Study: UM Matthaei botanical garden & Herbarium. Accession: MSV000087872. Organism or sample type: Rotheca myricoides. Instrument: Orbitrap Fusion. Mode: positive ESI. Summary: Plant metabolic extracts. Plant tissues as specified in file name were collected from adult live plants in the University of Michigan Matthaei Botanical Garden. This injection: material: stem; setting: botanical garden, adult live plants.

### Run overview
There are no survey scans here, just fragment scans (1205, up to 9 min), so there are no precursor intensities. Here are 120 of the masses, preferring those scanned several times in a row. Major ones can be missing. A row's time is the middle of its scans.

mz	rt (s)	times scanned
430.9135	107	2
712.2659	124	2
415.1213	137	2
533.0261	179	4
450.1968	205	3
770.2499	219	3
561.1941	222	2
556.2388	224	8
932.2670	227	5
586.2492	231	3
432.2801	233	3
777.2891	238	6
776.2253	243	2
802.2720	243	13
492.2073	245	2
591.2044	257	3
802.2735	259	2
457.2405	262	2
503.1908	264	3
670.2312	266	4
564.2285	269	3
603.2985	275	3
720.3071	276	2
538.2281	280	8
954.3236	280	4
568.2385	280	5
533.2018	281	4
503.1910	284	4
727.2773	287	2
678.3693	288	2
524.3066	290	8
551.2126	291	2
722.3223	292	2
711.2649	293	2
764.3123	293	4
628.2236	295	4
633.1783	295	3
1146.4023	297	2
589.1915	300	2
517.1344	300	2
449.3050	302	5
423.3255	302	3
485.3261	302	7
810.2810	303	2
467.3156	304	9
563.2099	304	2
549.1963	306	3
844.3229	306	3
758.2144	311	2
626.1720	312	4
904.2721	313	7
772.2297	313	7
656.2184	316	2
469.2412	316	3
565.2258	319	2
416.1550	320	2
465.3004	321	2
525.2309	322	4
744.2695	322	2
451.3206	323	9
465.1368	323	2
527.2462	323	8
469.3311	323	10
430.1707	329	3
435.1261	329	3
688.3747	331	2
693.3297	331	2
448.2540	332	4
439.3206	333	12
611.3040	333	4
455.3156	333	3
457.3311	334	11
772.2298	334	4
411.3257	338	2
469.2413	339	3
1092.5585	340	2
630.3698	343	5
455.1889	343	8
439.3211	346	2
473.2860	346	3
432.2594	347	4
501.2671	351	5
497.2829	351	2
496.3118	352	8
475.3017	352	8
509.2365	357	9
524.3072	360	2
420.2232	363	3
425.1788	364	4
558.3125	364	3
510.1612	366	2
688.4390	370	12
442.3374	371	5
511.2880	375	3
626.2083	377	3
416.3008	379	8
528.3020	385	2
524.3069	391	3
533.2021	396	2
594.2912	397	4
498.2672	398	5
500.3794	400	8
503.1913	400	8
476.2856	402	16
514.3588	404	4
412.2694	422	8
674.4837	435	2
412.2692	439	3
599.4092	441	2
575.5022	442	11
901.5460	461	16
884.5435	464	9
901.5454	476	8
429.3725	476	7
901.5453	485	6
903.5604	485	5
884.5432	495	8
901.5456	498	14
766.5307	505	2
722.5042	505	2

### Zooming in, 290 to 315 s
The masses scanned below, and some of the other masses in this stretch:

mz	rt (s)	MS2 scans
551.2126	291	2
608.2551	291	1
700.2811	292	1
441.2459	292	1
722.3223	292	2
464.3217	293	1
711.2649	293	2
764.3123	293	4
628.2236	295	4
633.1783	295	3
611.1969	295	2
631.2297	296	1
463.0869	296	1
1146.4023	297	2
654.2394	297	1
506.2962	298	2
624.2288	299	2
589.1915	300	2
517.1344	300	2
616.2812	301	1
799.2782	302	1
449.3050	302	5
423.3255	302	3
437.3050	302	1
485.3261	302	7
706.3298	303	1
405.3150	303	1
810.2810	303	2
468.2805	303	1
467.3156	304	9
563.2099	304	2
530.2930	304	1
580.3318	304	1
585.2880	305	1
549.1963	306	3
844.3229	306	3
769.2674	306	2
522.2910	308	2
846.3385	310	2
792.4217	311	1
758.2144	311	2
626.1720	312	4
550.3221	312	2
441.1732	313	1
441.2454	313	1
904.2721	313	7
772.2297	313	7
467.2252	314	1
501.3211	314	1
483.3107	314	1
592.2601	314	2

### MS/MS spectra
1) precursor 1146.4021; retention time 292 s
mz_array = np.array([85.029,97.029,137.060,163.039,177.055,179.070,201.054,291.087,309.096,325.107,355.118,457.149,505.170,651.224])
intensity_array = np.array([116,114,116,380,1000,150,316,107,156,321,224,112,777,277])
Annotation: Ion C54H68NO26+, likely [2M+NH4]+ of C27H32O13; structure open. Another ion of the same compound would help confirm this.
Peak assignments:
  m/z 85.029 C4H5O2+
  m/z 97.029 C5H5O2+
  m/z 137.060 C8H9O2+
  m/z 163.039 C9H7O3+
  m/z 177.055 C10H9O3+
  m/z 179.070 C10H11O3+
  m/z 201.054 C12H9O3+
  m/z 291.087 C15H15O6+
  m/z 309.096 C15H17O7+
  m/z 325.107 C19H17O5+
  m/z 355.118 C20H19O6+
  m/z 457.149 C24H25O9+
  m/z 505.170 C25H29O11+
  m/z 651.224 C38H35O10+

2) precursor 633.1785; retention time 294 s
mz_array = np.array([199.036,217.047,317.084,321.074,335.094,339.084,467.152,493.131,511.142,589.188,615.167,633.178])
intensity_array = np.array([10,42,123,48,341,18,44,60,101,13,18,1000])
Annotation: Ion C28H34NaO15+, likely [M+Na]+ of C28H34O15; structure open.
Ranked candidates for C28H34O15 [M+Na]+:
  O=C(O)C1=COC(OC2OC(COC3OCC(O)C(O)C3O)C(O)C(O)C2O)C2=C(COC(=O)c3ccccc3)CCC12: 25%
  something else: 75%
Peak assignments:
  m/z 217.047 C10H10NaO4+
  m/z 317.084 C11H18NaO9+
  m/z 321.074 C17H14NaO5+
  m/z 335.094 C11H20NaO10+
  m/z 339.084 C17H16NaO6+
  m/z 467.152 C20H28NaO11+
  m/z 493.131 C21H26NaO12+
  m/z 511.142 C21H28NaO13+
  m/z 633.178 precursor

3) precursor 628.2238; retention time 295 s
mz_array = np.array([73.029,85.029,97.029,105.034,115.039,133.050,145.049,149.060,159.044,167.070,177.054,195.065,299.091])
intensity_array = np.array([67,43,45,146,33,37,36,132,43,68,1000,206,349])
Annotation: Comes out with scan 2, and together they fit one molecule, C28H34O15, as [M+Na]+ there and [M+NH4]+ here. That would make the ion C28H38NO15+.
Peak assignments:
  m/z 73.029 C3H5O2+
  m/z 85.029 C4H5O2+
  m/z 97.029 C5H5O2+
  m/z 105.034 C7H5O+
  m/z 149.060 C9H9O2+
  m/z 159.044 C10H7O2+
  m/z 167.070 C9H11O3+
  m/z 177.054 C10H9O3+
  m/z 195.065 C10H11O4+
  m/z 299.091 C17H15O5+

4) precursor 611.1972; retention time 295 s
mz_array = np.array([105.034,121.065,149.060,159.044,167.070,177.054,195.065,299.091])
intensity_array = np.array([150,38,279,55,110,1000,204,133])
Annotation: Appears at about the same time as scan 2, and the two masses fit one molecule, C28H34O15, as [M+Na]+ there and [M+H]+ here. So this ion is probably C28H35O15+.
Peak assignments:
  m/z 105.034 C7H5O+
  m/z 149.060 C9H9O2+
  m/z 159.044 C10H7O2+
  m/z 167.070 C9H11O3+
  m/z 177.054 C10H9O3+
  m/z 195.065 C10H11O4+
  m/z 299.091 C17H15O5+

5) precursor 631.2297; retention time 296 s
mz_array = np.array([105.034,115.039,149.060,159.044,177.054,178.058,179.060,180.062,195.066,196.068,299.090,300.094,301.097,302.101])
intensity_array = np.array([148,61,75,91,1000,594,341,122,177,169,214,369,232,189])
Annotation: By mass alone: 115.039 C5H7O3+. No confident formula. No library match.

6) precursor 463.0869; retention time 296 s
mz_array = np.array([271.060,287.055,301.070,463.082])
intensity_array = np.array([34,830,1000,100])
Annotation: The ion is C21H19O12+. Class: Flavonoids.
Peak assignments:
  m/z 287.055 C15H11O6+
  m/z 301.070 C16H13O6+
  m/z 463.082 precursor

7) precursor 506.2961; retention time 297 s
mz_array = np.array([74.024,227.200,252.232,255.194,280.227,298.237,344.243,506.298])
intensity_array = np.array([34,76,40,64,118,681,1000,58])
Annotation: Best ion formula, uncertain: C24H44NO10+. Another ion of the same compound would help confirm this.
Peak assignments:
  m/z 227.200 C14H27O2+
  m/z 280.227 C17H30NO2+
  m/z 298.237 C17H32NO3+
  m/z 344.243 C18H34NO5+
  m/z 506.298 precursor

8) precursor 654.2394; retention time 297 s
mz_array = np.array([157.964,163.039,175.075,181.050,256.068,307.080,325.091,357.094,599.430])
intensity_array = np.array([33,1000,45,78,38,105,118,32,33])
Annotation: Ion C30H40NO15+, likely [M+NH4]+ of C30H36O15; structure open.
Peak assignments:
  m/z 163.039 C9H7O3+
  m/z 175.075 C11H11O2+
  m/z 181.050 C9H9O4+
  m/z 325.091 C15H17O8+

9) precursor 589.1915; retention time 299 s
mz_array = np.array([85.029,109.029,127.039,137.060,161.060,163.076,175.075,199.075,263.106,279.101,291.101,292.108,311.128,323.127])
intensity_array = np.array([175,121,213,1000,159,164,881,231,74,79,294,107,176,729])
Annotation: The ion is C29H33O13+.
Peak assignments:
  m/z 85.029 C4H5O2+
  m/z 109.029 C6H5O2+
  m/z 127.039 C6H7O3+
  m/z 137.060 C8H9O2+
  m/z 161.060 C10H9O2+
  m/z 163.076 C10H11O2+
  m/z 175.075 C11H11O2+
  m/z 199.075 C13H11O2+
  m/z 279.101 C18H15O3+
  m/z 291.101 C19H15O3+
  m/z 311.128 C19H19O4+
  m/z 323.127 C20H19O4+

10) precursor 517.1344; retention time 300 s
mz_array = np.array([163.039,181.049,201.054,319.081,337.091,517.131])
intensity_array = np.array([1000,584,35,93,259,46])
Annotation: Ion C25H25O12+, likely [M+H]+ of C25H24O12; structure open.
Ranked candidates:
  Isochlorogenic acid A, O=C(C=Cc1ccc(O)c(O)c1)OC1CC(O)(C(=O)O)CC(OC(=O)C=Cc2ccc(O)c(O)c2)C1O as [M+H]+: 22%
  COc1cc(C(=O)OC2CC(O)(C(=O)O)CC(O)C2OC(=O)C=Cc2ccc(O)c(O)c2)cc(OC)c1O as [M+H-H2O]+: 10%
  COc1cc(C(=O)OC2C(O)CC(O)(C(=O)O)CC2OC(=O)C=Cc2ccc(O)c(O)c2)cc(OC)c1O as [M+H-H2O]+: 8%
  COc1cc(C(=O)OC2C=C(C(=O)O)CC(OC(=O)C=Cc3ccc(O)c(O)c3)C2O)cc(OC)c1O as [M+H]+ (in silico): 3%
  something else: 57%
Peak assignments:
  m/z 163.039 C9H7O3+
  m/z 181.049 C9H9O4+
  m/z 319.081 C16H15O7+
  m/z 517.131 precursor

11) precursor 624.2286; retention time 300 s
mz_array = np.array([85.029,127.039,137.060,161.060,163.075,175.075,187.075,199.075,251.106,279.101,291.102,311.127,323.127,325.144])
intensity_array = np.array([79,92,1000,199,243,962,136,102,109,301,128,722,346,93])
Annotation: Ion C29H38NO14+, likely [M+NH4]+ of C29H34O14; structure open. Class: 2-arylbenzofuran flavonoids.
Peak assignments:
  m/z 85.029 C4H5O2+
  m/z 127.039 C6H7O3+
  m/z 137.060 C8H9O2+
  m/z 161.060 C10H9O2+
  m/z 163.075 C10H11O2+
  m/z 175.075 C11H11O2+
  m/z 187.075 C12H11O2+
  m/z 199.075 C13H11O2+
  m/z 251.106 C17H15O2+
  m/z 279.101 C18H15O3+
  m/z 291.102 C19H15O3+
  m/z 311.127 C19H19O4+
  m/z 323.127 C20H19O4+
  m/z 325.144 C20H21O4+

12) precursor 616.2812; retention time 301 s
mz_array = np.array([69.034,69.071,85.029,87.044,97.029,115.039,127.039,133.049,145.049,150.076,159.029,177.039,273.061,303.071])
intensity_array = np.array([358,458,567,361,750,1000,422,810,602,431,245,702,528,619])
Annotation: Best ion formula, uncertain: C25H46NO16+.
Peak assignments:
  m/z 69.034 C4H5O+
  m/z 69.071 C5H9+
  m/z 85.029 C4H5O2+
  m/z 87.044 C4H7O2+
  m/z 97.029 C5H5O2+
  m/z 115.039 C5H7O3+
  m/z 127.039 C6H7O3+
  m/z 133.049 C5H9O4+
  m/z 145.049 C6H9O4+
  m/z 150.076 C5H12NO4+
  m/z 159.029 C6H7O5+
  m/z 177.039 C6H9O6+
  m/z 273.061 C11H13O8+
  m/z 303.071 C12H15O9+

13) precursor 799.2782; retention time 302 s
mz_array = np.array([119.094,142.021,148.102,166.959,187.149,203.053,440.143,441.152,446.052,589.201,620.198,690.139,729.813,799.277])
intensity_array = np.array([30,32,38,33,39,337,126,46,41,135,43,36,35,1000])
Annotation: Ion C38H48NaO17+, likely [M+Na]+ of C38H48O17; structure open. This scan alone may not settle the call.
Peak assignments:
  m/z 166.959 C4NaO6+
  m/z 187.149 C14H19+
  m/z 203.053 C6H12NaO6+
  m/z 440.143 C22H25NaO8+•
  m/z 441.152 C22H26NaO8+
  m/z 799.277 precursor

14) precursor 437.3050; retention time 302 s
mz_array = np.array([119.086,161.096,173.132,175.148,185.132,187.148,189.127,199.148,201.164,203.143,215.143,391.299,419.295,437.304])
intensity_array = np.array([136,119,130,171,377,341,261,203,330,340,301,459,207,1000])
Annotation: The ion is C29H41O3+.
Peak assignments:
  m/z 119.086 C9H11+
  m/z 161.096 C11H13O+
  m/z 173.132 C13H17+
  m/z 175.148 C13H19+
  m/z 185.132 C14H17+
  m/z 187.148 C14H19+
  m/z 189.127 C13H17O+
  m/z 199.148 C15H19+
  m/z 201.164 C15H21+
  m/z 203.143 C14H19O+
  m/z 215.143 C15H19O+
  m/z 391.299 C28H39O+ (CH2O2 lost)
  m/z 419.295 C29H39O2+ (H2O lost)
  m/z 437.304 precursor

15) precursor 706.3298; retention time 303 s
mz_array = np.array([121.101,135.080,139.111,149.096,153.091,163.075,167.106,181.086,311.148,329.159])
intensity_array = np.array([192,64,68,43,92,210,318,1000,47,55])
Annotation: Ion C32H52NO16+, likely [M+NH4]+ of C32H48O16; structure open. Class: Prenol lipids.
Peak assignments:
  m/z 121.101 C9H13+
  m/z 135.080 C9H11O+
  m/z 139.111 C9H15O+
  m/z 149.096 C10H13O+
  m/z 153.091 C9H13O2+
  m/z 163.075 C10H11O2+
  m/z 167.106 C10H15O2+
  m/z 181.086 C10H13O3+
  m/z 311.148 C16H23O6+
  m/z 329.159 C16H25O7+

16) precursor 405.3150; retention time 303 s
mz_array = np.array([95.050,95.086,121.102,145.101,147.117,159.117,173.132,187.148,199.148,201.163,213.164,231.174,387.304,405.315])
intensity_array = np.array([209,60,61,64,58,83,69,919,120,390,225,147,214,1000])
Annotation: The ion is C29H41O+.
Peak assignments:
  m/z 95.050 C6H7O+
  m/z 95.086 C7H11+
  m/z 121.102 C9H13+
  m/z 145.101 C11H13+
  m/z 147.117 C11H15+
  m/z 159.117 C12H15+
  m/z 173.132 C13H17+
  m/z 187.148 C14H19+
  m/z 199.148 C15H19+
  m/z 201.163 C15H21+
  m/z 213.164 C16H21+
  m/z 231.174 C16H23O+
  m/z 387.304 C29H39+ (H2O lost)
  m/z 405.315 precursor

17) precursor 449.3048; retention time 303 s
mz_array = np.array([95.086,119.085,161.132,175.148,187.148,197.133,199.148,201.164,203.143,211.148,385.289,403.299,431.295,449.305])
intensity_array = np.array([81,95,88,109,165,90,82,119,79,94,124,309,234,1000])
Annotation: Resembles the [M+H]+ spectrum of Dysolenticin B (CC(C)=CC1C=C(C2CCC3(C)C4=CCC5C(C)(C)C(=O)CCC5(C)C4CCC23C)C(=O)O1, m/z 451.3207); the precursor differs by -H2. That gives C30H40O3 ([M+H]+). Treat the relationship as a lead only.
Peak assignments:
  m/z 119.085 C9H11+
  m/z 161.132 C12H17+
  m/z 175.148 C13H19+
  m/z 187.148 C14H19+
  m/z 197.133 C15H17+
  m/z 199.148 C15H19+
  m/z 201.164 C15H21+
  m/z 211.148 C16H19+
  m/z 385.289 C29H37+ (CH2O2 + H2O lost)
  m/z 403.299 C29H39O+ (CH2O2 lost)
  m/z 431.295 C30H39O2+ (H2O lost)
  m/z 449.305 precursor

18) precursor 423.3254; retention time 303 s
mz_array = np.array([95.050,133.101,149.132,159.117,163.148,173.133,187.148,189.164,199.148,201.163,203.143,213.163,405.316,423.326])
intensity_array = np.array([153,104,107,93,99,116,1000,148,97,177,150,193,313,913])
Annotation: The ion is C29H43O2+.
Peak assignments:
  m/z 95.050 C6H7O+
  m/z 133.101 C10H13+
  m/z 149.132 C11H17+
  m/z 159.117 C12H15+
  m/z 163.148 C12H19+
  m/z 173.133 C13H17+
  m/z 187.148 C14H19+
  m/z 189.164 C14H21+
  m/z 199.148 C15H19+
  m/z 201.163 C15H21+
  m/z 203.143 C14H19O+
  m/z 405.316 C29H41O+ (H2O lost)
  m/z 423.326 precursor

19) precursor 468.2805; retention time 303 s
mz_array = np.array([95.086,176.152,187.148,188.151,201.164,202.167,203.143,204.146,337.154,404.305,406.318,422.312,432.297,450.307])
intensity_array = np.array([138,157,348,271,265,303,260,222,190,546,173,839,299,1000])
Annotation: Best ion formula, uncertain: C21H42NO10+. Another ion of the same compound would help confirm this. Much of the strong signal is not assigned to this ion.

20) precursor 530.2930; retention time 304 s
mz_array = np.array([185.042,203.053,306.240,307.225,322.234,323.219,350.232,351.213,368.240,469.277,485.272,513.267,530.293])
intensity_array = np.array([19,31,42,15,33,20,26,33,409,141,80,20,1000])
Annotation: Best ion formula, uncertain: C24H45NNaO10+. Class: Fatty Acyls.
Ranked candidates for C24H45NO10 [M+Na]+:
  Broussonetine B, O=C(CCCCO)CCCCCCCCC1NC(CO)C(O)C1OC1OC(CO)C(O)C(O)C1O: 13%
  Broussonetine A, O=C(CCCO)CCCCCCCCCC1NC(CO)C(O)C1OC1OC(CO)C(O)C(O)C1O: 10%
  something else: 77%
Peak assignments:
  m/z 185.042 C6H10NaO5+
  m/z 203.053 C6H12NaO6+
  m/z 306.240 C17H33NNaO2+
  m/z 322.234 C17H33NNaO3+
  m/z 323.219 C17H32NaO4+
  m/z 351.213 C18H32NaO5+
  m/z 368.240 C18H35NNaO5+
  m/z 469.277 C23H42NaO8+ (CH3NO2 lost)
  m/z 485.272 C23H42NaO9+ (CH3NO lost)
  m/z 513.267 C24H42NaO10+ (NH3 lost)
  m/z 530.293 precursor

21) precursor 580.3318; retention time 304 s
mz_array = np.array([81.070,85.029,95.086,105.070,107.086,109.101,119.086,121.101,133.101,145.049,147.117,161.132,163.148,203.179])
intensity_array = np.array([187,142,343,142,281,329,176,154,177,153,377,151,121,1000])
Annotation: Ion C27H50NO12+, likely [M+NH4]+ of C27H46O12; structure open. Class: Prenol lipids.
Peak assignments:
  m/z 81.070 C6H9+
  m/z 85.029 C4H5O2+
  m/z 95.086 C7H11+
  m/z 105.070 C8H9+
  m/z 107.086 C8H11+
  m/z 109.101 C8H13+
  m/z 119.086 C9H11+
  m/z 121.101 C9H13+
  m/z 133.101 C10H13+
  m/z 145.049 C6H9O4+
  m/z 147.117 C11H15+
  m/z 161.132 C12H17+
  m/z 163.148 C12H19+
  m/z 203.179 C15H23+

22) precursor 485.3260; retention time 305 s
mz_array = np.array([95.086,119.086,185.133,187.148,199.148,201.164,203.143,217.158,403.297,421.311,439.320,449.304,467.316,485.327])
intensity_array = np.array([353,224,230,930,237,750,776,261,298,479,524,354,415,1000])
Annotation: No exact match. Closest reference: arjunic acid, CC1(C)CCC2(C(=O)O)CCC3(C)C(=CCC4C5(C)CC(O)C(O)C(C)(C)C5CCC43C)C2C1O ([M+H-H2O]+ 471.3469), shifted by +13.9793 (+O -H2). That gives C30H45O5+. The scaffold is a hypothesis.
Peak assignments:
  m/z 95.086 C7H11+
  m/z 119.086 C9H11+
  m/z 185.133 C14H17+
  m/z 187.148 C14H19+
  m/z 201.164 C15H21+
  m/z 203.143 C14H19O+
  m/z 217.158 C15H21O+
  m/z 421.311 C29H41O2+ (CH2O2 + H2O lost)
  m/z 439.320 C29H43O3+ (CH2O2 lost)
  m/z 449.304 C30H41O3+ (2 H2O lost)
  m/z 467.316 C30H43O4+ (H2O lost)
  m/z 485.327 precursor

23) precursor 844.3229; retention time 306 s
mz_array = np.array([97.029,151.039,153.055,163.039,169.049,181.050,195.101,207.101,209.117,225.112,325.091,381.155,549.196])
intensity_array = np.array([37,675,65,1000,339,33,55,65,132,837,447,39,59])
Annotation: Best ion formula, uncertain: C36H55NNaO20+. Another ion of the same compound would help confirm this.
Peak assignments:
  m/z 151.039 C8H7O3+
  m/z 153.055 C8H9O3+
  m/z 163.039 C9H7O3+
  m/z 169.049 C8H9O4+
  m/z 195.101 C11H15O3+
  m/z 207.101 C12H15O3+
  m/z 209.117 C12H17O3+
  m/z 225.112 C12H17O4+
  m/z 325.091 C15H17O8+

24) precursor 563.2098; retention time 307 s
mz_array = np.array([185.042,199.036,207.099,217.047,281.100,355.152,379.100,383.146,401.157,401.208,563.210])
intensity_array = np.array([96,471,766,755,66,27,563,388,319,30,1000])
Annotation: Ion C26H36NaO12+, likely [M+Na]+ of C26H36O12; structure open. Class: Prenol lipids.
Ranked candidates for C26H36O12 [M+Na]+:
  C=CC1C(OC2OC(CO)C(O)C(O)C2O)OC=C2C(=O)OC(OC(=O)C(C)=CCCC(C)=CCO)CC21: 18%
  CC(=CCO)CCC=C(C)C(=O)OCC1=CCC2(O)C(C=O)=COC(OC3OC(CO)C(O)C(O)C3O)C12 (in silico): 12%
  Menthiafolin, C=CC1C(OC2OC(CO)C(O)C(O)C2O)OC=C2C(=O)OC(OC(=O)C(C)=CCCC(C)(O)C=C)CC21: 4%
  something else: 66%
Peak assignments:
  m/z 185.042 C6H10NaO5+
  m/z 199.036 C10H8NaO3+
  m/z 207.099 C10H16NaO3+
  m/z 217.047 C10H10NaO4+
  m/z 281.100 C12H18NaO6+
  m/z 379.100 C16H20NaO9+
  m/z 383.146 C20H24NaO6+
  m/z 401.157 C20H26NaO7+
  m/z 563.210 precursor

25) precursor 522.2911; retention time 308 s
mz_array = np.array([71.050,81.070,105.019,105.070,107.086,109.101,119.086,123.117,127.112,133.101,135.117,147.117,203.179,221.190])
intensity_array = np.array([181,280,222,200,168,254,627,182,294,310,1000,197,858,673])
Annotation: Ion C24H44NO11+, likely [M+NH4]+ of C24H40O11; structure open.
Peak assignments:
  m/z 71.050 C4H7O+
  m/z 81.070 C6H9+
  m/z 105.019 C3H5O4+
  m/z 105.070 C8H9+
  m/z 107.086 C8H11+
  m/z 109.101 C8H13+
  m/z 119.086 C9H11+
  m/z 123.117 C9H15+
  m/z 127.112 C8H15O+
  m/z 133.101 C10H13+
  m/z 135.117 C10H15+
  m/z 147.117 C11H15+
  m/z 203.179 C15H23+
  m/z 221.190 C15H25O+

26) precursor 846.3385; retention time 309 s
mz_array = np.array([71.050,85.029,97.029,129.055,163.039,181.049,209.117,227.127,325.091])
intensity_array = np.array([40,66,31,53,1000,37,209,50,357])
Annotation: Ion C38H56NO20+, likely [M+NH4]+ of C38H52O20; structure open.
Peak assignments:
  m/z 85.029 C4H5O2+
  m/z 129.055 C6H9O3+
  m/z 163.039 C9H7O3+
  m/z 209.117 C12H17O3+
  m/z 227.127 C12H19O4+
  m/z 325.091 C15H17O8+

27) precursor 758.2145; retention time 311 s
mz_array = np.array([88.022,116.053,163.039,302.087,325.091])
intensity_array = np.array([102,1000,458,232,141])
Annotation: No confident formula. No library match.

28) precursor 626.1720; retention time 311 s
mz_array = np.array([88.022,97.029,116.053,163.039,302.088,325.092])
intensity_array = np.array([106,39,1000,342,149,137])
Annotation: Candidate ion formulas, none certain: C28H36NO11S2+, score 0.59. If C28H36NO11S2+: fragments: 325.092 C15H17O8+, 163.039 C9H7O3+, 116.053 C5H10NS+, 88.022 C3H6NS+. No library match.

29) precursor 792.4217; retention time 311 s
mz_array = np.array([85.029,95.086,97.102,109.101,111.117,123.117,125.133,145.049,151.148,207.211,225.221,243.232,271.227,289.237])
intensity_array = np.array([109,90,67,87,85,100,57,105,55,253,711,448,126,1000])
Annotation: By mass alone: 151.148 C11H19+, 125.133 C9H17+, 123.117 C9H15+, 111.117 C8H15+, 109.101 C8H13+, 97.102 C7H13+. No confident formula. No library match.

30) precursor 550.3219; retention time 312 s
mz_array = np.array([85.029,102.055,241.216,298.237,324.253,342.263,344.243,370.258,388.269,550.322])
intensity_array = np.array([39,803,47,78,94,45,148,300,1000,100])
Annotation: Ion C26H48NO11+, likely [M+H]+ of C26H47NO11; structure open. Class: Fatty Acyls.
Peak assignments:
  m/z 102.055 C4H8NO2+
  m/z 241.216 C15H29O2+
  m/z 298.237 C17H32NO3+
  m/z 324.253 C19H34NO3+
  m/z 342.263 C19H36NO4+
  m/z 344.243 C18H34NO5+
  m/z 370.258 C20H36NO5+
  m/z 388.269 C20H38NO6+
  m/z 550.322 precursor

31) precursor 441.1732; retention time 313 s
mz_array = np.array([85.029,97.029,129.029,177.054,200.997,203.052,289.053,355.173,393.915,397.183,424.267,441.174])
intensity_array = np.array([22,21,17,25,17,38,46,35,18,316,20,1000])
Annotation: Ion C19H30NaO10+, likely [M+Na]+ of C19H30O10; structure open.
Peak assignments:
  m/z 85.029 C4H5O2+
  m/z 97.029 C5H5O2+
  m/z 177.054 C10H9O3+
  m/z 203.052 C6H12NaO6+
  m/z 289.053 C9H14NaO9+
  m/z 355.173 C16H28NaO7+ (C3H2O3 lost)
  m/z 397.183 C18H30NaO8+ (CO2 lost)
  m/z 441.174 precursor

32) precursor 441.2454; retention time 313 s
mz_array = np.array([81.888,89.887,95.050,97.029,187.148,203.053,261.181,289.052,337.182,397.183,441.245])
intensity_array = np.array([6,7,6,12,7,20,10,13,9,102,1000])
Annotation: Ion C21H38NaO8+, likely [M+Na]+ of C21H38O8; structure open.
Peak assignments:
  m/z 95.050 C6H7O+
  m/z 97.029 C5H5O2+
  m/z 187.148 C14H19+
  m/z 203.053 C6H12NaO6+
  m/z 397.183 C18H30NaO8+ (C3H8 lost)
  m/z 441.245 precursor

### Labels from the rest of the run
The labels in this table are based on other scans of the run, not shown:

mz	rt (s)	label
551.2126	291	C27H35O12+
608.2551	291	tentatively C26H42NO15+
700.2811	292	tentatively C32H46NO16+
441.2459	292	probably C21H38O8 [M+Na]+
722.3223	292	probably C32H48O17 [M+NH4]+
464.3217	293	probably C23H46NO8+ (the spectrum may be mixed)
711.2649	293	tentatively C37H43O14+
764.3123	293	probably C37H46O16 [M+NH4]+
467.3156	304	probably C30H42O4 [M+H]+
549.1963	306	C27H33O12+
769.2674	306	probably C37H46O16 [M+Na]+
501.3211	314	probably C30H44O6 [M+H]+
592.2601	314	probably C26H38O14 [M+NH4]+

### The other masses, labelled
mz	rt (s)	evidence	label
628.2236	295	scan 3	probably C28H34O15 [M+NH4]+
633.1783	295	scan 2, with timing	probably [M+Na]+ of the molecule that gives 628.2236 (C28H34O15)
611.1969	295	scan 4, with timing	probably [M+H]+ of the molecule that gives 628.2236 (C28H34O15)
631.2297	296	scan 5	not assigned
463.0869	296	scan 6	C21H19O12+
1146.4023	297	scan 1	probably C27H32O13 [2M+NH4]+
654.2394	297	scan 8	probably C30H36O15 [M+NH4]+
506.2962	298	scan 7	tentatively C24H44NO10+
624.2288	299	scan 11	probably C29H34O14 [M+NH4]+
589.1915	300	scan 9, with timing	probably [M+H-H2O]+ of the molecule that gives 624.2288 (C29H34O14)
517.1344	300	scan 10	probably C25H24O12 [M+H]+
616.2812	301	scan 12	tentatively C25H46NO16+
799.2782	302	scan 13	probably C38H48O17 [M+Na]+
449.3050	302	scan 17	probably C30H40O3 [M+H]+
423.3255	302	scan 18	C29H43O2+
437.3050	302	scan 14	C29H41O3+
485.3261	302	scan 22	C30H45O5+
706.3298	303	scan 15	probably C32H48O16 [M+NH4]+
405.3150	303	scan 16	C29H41O+
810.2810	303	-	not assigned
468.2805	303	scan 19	tentatively C21H42NO10+ (the spectrum may be mixed)
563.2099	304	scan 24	probably C26H36O12 [M+Na]+
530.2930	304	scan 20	tentatively C24H45NNaO10+
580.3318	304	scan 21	probably C27H46O12 [M+NH4]+
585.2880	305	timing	probably [M+Na]+ of the molecule that gives 580.3318 (C27H46O12)
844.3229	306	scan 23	tentatively C36H55NNaO20+
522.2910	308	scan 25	probably C24H40O11 [M+NH4]+
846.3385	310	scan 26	probably C38H52O20 [M+NH4]+
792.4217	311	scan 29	not assigned
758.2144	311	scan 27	not assigned
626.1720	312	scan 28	not assigned
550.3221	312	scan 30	probably C26H47NO11 [M+H]+
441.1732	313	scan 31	probably C19H30O10 [M+Na]+
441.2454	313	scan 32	probably C21H38O8 [M+Na]+
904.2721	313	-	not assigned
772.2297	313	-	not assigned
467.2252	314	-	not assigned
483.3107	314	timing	probably [M+H-H2O]+ of the molecule that gives 501.3211 (C30H44O6)

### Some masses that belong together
- At 295 s, 3 masses probably come from one molecule, C28H34O15: 628.2236 [M+NH4]+, 611.1969 [M+H]+ and 633.1783 [M+Na]+.
- At 299 s, 2 masses probably come from one molecule, C29H34O14: 624.2288 [M+NH4]+ and 589.1915 [M+H-H2O]+.
- At 304 s, 2 masses probably come from one molecule, C27H46O12: 580.3318 [M+NH4]+ and 585.2880 [M+Na]+.
- At 314 s, 2 masses probably come from one molecule, C30H44O6: 501.3211 [M+H]+ and 483.3107 [M+H-H2O]+.